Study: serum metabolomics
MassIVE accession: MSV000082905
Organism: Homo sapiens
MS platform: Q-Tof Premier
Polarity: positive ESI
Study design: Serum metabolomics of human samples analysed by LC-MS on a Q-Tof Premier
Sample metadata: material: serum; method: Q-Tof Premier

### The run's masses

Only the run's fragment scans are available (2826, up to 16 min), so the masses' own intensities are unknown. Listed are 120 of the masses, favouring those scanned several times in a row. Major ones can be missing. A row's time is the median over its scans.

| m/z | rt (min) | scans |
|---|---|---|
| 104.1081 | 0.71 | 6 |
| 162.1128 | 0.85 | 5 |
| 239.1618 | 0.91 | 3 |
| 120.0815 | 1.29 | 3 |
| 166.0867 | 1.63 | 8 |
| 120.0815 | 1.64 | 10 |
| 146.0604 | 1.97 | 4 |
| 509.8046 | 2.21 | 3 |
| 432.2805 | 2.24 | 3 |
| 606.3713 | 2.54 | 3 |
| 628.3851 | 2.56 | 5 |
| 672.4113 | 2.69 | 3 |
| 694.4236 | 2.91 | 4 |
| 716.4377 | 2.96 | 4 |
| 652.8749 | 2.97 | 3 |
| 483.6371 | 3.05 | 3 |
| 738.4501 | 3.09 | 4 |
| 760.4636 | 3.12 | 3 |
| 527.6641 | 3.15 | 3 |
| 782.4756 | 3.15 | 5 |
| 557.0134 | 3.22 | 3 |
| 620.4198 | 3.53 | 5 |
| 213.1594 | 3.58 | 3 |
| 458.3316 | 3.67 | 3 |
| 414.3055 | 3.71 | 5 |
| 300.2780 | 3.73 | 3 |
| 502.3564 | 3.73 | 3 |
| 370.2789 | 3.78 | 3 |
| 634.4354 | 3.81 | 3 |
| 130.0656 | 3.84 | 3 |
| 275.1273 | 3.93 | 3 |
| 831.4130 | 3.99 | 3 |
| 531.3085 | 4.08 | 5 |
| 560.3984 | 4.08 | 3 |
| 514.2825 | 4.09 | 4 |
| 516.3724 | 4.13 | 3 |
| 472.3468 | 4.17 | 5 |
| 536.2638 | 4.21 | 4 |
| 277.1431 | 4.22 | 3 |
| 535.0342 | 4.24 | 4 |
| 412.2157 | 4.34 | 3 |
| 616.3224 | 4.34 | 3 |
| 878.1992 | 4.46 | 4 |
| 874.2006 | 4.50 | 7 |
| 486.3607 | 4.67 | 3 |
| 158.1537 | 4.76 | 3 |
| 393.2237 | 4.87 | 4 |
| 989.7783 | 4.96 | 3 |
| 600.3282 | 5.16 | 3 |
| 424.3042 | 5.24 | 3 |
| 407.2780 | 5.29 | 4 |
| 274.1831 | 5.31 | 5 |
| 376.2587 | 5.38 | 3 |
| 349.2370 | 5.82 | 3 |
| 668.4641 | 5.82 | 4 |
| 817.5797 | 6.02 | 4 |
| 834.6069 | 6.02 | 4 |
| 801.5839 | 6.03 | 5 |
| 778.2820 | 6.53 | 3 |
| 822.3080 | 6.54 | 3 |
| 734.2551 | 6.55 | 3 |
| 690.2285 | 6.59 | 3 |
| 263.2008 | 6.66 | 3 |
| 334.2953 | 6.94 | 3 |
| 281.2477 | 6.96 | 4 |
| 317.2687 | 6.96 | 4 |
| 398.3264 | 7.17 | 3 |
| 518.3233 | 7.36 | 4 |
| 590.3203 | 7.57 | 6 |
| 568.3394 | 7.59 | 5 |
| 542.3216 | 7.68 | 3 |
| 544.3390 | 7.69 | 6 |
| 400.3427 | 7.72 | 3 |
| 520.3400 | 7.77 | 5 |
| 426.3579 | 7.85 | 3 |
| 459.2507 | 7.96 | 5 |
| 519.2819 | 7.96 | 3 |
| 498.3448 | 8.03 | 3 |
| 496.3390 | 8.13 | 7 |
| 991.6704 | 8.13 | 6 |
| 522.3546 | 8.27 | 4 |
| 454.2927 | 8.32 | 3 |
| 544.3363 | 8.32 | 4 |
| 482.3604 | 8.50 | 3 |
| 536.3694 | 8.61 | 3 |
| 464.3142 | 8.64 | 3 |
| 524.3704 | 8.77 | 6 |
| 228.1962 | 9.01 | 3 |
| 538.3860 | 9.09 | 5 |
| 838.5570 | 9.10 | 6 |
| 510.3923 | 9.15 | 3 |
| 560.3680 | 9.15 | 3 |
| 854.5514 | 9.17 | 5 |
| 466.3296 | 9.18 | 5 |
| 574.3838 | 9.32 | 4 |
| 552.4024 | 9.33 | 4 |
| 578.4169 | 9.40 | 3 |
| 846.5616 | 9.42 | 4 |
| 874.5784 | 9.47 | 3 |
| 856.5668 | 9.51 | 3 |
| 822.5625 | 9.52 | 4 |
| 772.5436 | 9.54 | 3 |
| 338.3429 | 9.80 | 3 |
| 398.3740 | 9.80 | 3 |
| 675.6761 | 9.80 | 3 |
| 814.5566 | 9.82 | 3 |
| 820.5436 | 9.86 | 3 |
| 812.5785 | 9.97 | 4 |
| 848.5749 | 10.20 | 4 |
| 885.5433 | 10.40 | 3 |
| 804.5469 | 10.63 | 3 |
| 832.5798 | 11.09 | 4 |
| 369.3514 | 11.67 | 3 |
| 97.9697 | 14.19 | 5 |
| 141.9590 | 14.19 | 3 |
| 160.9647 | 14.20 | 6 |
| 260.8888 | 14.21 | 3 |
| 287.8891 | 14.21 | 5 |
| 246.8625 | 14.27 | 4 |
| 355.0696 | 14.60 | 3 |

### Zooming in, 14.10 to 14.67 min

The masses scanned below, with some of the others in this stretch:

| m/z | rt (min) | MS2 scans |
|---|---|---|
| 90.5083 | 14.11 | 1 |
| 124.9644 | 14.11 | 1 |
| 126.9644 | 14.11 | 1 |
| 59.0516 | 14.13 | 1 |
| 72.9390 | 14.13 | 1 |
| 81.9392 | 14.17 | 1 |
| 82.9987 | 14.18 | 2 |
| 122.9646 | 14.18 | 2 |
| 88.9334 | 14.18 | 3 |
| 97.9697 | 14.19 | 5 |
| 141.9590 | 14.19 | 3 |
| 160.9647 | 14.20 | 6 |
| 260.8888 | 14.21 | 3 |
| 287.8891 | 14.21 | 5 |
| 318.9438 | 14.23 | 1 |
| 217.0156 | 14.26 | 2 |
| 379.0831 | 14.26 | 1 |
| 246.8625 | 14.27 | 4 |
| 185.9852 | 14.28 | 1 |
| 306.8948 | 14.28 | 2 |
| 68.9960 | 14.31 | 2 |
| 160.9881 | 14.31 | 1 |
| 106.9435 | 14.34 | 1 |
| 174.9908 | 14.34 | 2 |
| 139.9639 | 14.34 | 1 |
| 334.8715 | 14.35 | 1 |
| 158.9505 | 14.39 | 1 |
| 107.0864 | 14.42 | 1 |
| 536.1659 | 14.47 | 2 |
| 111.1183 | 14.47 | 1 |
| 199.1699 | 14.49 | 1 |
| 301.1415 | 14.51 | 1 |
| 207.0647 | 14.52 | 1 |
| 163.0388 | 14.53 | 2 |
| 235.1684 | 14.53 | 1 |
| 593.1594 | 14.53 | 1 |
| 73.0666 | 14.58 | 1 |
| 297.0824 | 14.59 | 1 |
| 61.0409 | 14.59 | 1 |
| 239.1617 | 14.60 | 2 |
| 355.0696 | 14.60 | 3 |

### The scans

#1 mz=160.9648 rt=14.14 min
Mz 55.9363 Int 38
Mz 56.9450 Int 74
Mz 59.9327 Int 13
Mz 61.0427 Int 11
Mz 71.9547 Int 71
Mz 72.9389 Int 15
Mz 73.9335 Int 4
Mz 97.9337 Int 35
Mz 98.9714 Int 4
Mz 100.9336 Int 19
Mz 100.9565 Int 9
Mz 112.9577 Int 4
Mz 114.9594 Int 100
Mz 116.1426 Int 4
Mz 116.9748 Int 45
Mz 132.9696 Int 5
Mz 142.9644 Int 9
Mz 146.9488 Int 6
Likely inorganic or metal-containing ion. Estimated probability 0.80.

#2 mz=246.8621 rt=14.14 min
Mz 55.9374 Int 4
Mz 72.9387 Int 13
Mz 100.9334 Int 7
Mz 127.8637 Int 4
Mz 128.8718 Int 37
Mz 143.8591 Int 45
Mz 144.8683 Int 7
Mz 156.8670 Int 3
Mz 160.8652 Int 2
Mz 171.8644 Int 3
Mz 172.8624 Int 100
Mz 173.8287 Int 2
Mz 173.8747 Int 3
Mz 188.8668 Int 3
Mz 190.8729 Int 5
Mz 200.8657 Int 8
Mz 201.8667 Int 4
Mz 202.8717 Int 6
Likely inorganic or metal-containing ion. Estimated probability 0.80.

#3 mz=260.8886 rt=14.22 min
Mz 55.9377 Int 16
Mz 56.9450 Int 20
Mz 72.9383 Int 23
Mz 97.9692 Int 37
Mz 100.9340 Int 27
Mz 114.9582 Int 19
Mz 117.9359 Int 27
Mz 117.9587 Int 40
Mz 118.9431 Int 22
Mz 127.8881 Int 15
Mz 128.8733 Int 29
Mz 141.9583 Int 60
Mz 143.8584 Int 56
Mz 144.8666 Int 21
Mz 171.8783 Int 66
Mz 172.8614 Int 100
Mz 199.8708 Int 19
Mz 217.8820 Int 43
Likely inorganic or metal-containing ion. Estimated probability 0.80.

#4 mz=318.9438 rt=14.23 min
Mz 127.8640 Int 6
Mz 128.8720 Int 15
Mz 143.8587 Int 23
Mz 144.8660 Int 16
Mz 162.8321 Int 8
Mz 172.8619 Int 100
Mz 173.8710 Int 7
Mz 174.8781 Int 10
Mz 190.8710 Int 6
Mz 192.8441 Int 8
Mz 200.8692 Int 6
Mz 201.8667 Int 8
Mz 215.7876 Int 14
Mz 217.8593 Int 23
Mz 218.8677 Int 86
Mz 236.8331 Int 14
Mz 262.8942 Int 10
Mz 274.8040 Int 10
Likely inorganic or metal-containing ion. Estimated probability 0.80.

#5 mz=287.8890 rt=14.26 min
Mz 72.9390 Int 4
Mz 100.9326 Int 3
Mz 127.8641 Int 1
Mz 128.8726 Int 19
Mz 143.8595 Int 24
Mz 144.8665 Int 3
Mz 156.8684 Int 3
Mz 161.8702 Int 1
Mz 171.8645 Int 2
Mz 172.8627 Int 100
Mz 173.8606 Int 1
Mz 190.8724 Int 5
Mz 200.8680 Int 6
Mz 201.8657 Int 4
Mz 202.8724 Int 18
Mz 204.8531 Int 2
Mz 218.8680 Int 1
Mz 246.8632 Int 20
Likely inorganic or metal-containing ion. Estimated probability 0.80.

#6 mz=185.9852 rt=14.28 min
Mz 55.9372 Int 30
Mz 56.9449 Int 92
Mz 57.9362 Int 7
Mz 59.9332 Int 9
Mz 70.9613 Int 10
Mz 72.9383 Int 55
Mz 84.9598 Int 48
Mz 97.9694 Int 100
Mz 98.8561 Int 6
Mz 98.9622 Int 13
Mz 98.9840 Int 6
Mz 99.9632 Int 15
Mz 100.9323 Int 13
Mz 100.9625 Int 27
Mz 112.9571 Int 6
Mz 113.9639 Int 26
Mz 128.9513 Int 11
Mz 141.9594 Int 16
Likely inorganic or metal-containing ion. Estimated probability 0.80.

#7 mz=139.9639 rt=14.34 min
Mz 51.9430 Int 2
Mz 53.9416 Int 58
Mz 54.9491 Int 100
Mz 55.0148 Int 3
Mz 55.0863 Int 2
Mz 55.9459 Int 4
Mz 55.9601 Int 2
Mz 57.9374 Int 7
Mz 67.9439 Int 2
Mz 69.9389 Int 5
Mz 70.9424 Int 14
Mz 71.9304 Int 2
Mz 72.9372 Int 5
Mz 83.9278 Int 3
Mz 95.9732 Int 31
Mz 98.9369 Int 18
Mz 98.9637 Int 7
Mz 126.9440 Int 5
Likely inorganic or metal-containing ion. Estimated probability 0.80.

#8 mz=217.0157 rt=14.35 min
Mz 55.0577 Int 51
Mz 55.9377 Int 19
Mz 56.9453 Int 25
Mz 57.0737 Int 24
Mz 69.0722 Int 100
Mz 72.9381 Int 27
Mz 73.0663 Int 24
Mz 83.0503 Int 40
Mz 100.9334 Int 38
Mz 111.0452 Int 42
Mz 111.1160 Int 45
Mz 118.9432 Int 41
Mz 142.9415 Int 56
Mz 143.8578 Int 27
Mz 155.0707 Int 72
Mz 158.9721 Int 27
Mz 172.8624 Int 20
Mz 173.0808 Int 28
Not annotated.

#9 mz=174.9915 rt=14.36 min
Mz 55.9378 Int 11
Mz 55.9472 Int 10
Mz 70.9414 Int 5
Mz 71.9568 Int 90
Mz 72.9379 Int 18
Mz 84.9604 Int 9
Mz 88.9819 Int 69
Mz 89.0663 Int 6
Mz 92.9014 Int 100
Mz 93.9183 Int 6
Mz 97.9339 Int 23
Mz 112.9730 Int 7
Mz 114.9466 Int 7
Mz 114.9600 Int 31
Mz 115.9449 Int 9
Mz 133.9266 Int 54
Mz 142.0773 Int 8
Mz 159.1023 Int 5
Likely inorganic or metal-containing ion. Estimated probability 0.80.

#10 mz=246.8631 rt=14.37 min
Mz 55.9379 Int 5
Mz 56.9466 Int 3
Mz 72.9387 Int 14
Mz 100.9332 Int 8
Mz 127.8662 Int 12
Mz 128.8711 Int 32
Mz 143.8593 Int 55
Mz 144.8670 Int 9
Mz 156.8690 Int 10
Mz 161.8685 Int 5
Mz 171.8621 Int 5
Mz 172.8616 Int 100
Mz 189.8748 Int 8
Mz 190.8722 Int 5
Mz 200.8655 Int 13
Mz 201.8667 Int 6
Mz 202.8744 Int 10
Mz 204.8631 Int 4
Likely inorganic or metal-containing ion. Estimated probability 0.80.

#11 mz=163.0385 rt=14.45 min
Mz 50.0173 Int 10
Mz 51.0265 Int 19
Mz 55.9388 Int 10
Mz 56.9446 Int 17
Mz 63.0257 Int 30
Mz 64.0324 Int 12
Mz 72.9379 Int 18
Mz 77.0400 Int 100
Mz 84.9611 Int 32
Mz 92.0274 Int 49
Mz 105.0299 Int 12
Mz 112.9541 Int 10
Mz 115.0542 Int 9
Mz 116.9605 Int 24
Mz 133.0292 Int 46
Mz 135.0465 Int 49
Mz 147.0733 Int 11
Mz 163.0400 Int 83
Ion C9H7O3+, likely [M+H]+ of C9H6O3; structure open.

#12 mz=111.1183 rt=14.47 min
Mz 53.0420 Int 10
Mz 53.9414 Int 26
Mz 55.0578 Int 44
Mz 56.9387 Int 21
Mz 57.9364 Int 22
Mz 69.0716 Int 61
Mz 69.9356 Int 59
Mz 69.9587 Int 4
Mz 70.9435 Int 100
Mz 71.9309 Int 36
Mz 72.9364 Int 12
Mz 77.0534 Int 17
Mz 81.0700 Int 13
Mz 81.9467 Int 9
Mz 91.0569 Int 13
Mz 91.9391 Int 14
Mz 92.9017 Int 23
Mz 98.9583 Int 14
Mass differences fit C3H6 to 69.0716. Low-mass fragments fit 81.0700 C6H9+, 69.0716 C5H9+.

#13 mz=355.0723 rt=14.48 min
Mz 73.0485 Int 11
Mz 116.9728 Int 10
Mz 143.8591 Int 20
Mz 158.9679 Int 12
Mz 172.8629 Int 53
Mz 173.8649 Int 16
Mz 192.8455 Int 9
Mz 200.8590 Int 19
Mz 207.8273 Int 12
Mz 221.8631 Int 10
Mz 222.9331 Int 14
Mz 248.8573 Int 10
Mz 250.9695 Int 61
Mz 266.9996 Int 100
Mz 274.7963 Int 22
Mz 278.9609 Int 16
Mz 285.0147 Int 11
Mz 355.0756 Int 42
Likely siloxane background ion. This scan alone may not settle the call. Estimated probability 0.92.

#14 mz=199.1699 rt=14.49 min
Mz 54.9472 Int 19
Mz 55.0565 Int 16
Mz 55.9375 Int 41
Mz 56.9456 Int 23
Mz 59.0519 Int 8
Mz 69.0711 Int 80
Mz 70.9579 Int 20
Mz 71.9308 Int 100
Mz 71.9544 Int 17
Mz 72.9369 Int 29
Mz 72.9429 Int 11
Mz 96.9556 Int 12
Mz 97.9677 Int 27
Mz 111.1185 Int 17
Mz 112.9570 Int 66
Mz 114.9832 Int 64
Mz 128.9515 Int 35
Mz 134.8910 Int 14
Best ion formula, uncertain: C12H23O2+. Some main peaks are unassigned, so the spectrum may be mixed.

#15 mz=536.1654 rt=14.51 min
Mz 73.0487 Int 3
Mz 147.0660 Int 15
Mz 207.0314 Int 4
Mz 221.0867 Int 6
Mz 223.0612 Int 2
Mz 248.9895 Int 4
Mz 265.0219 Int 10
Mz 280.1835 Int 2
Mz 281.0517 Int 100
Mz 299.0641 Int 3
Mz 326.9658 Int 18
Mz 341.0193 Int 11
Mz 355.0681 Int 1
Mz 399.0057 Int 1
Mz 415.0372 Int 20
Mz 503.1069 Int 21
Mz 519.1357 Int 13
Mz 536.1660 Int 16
Likely siloxane background ion. Estimated probability 0.95.

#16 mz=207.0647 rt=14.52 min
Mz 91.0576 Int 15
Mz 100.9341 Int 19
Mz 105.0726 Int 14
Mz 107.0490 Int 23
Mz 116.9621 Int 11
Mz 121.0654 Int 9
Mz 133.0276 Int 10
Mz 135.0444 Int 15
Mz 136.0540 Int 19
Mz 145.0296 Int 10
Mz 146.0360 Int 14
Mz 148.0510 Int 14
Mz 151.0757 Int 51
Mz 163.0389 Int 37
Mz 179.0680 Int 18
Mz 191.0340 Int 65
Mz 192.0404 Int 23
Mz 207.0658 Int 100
Ion C11H11O4+, likely [M+H]+ of C11H10O4; structure open. Estimated probability 0.99.
Peak formulas, by exact mass: 107.0490 C7H7O+; 121.0654 C8H9O+ loss of C3H2O3; 133.0276 C8H5O2+ loss of C3H6O2; 135.0444 C8H7O2+ loss of C3H4O2; 145.0296 C9H5O2+ loss of C2H6O2; 151.0757 C9H11O2+ loss of C2O2; 163.0389 C9H7O3+ loss of C2H4O; 191.0340 C10H7O4+ loss of CH4; 207.0658 precursor
Chance of each structure for C11H10O4 [M+H]+: Scoparone, COc1cc2ccc(=O)oc2cc1OC (0.44); other (0.56)

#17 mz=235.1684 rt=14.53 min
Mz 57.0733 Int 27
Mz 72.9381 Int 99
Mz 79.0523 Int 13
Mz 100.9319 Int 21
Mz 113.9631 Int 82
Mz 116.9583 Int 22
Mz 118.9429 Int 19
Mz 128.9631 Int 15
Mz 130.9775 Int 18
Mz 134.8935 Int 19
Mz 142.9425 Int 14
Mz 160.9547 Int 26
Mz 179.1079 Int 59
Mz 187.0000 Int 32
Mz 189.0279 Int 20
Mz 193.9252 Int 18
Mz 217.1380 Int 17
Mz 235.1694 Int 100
Best ion formula, uncertain: C15H23O2+. This spectrum alone may not be enough to confirm it. Some main peaks are unassigned, so the spectrum may be mixed.

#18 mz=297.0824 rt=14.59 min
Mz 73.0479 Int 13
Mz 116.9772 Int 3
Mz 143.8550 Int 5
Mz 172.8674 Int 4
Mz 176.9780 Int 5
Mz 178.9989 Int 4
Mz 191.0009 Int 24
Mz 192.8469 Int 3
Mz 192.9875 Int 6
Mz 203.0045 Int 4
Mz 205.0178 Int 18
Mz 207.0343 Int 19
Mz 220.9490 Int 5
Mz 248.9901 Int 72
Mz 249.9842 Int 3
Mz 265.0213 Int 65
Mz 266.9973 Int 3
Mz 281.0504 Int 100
Likely siloxane background ion. Estimated probability 0.95.

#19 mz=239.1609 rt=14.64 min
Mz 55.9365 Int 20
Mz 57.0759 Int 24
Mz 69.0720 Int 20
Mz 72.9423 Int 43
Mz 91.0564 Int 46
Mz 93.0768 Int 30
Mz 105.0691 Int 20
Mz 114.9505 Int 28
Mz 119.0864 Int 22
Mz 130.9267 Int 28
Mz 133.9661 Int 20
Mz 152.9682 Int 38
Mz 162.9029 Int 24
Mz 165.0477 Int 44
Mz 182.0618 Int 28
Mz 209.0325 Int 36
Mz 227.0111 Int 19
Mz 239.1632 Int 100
Best ion formula, uncertain: C12H24NaO3+. Another ion of the same compound would help confirm this. Some main peaks are unassigned, so the spectrum may be mixed.

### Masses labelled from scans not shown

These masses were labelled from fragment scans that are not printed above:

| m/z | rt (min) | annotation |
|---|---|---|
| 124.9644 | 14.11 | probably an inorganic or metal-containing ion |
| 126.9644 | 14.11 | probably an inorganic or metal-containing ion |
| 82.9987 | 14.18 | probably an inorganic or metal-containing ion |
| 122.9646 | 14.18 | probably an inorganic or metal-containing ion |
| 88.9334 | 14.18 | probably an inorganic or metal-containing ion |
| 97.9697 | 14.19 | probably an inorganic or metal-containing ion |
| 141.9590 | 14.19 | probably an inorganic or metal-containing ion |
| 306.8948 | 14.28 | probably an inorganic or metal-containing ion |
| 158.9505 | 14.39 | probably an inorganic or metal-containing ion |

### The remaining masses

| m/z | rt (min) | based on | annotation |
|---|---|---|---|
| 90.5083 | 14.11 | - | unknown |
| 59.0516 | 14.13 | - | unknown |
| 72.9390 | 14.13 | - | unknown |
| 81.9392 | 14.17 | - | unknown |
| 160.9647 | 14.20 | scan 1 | probably an inorganic or metal-containing ion |
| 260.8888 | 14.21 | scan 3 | probably an inorganic or metal-containing ion |
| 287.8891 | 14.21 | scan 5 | probably an inorganic or metal-containing ion |
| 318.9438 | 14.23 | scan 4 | probably an inorganic or metal-containing ion |
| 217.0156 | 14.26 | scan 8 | unknown |
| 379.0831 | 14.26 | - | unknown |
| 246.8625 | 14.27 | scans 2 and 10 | probably an inorganic or metal-containing ion |
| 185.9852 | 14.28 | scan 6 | probably an inorganic or metal-containing ion |
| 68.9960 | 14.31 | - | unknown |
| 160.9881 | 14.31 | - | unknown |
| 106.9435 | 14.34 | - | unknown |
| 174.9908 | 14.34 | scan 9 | probably an inorganic or metal-containing ion |
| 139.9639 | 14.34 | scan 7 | probably an inorganic or metal-containing ion |
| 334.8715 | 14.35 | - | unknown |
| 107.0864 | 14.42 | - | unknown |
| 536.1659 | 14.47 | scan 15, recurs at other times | probably a siloxane background ion (perhaps background, or a peak's tail) |
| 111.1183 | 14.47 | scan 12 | unknown |
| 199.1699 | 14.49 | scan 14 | tentatively C12H23O2+ (the spectrum may be mixed) |
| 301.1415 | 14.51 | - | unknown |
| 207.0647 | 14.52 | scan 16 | probably C11H10O4 [M+H]+ |
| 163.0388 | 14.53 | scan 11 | probably C9H6O3 [M+H]+ |
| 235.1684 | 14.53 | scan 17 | tentatively C15H23O2+ (the spectrum may be mixed) |
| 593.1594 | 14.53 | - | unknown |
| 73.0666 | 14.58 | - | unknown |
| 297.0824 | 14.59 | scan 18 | probably a siloxane background ion |
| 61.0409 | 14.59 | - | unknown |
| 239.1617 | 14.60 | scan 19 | tentatively C12H24NaO3+ (the spectrum may be mixed) |
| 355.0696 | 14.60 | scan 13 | probably a siloxane background ion |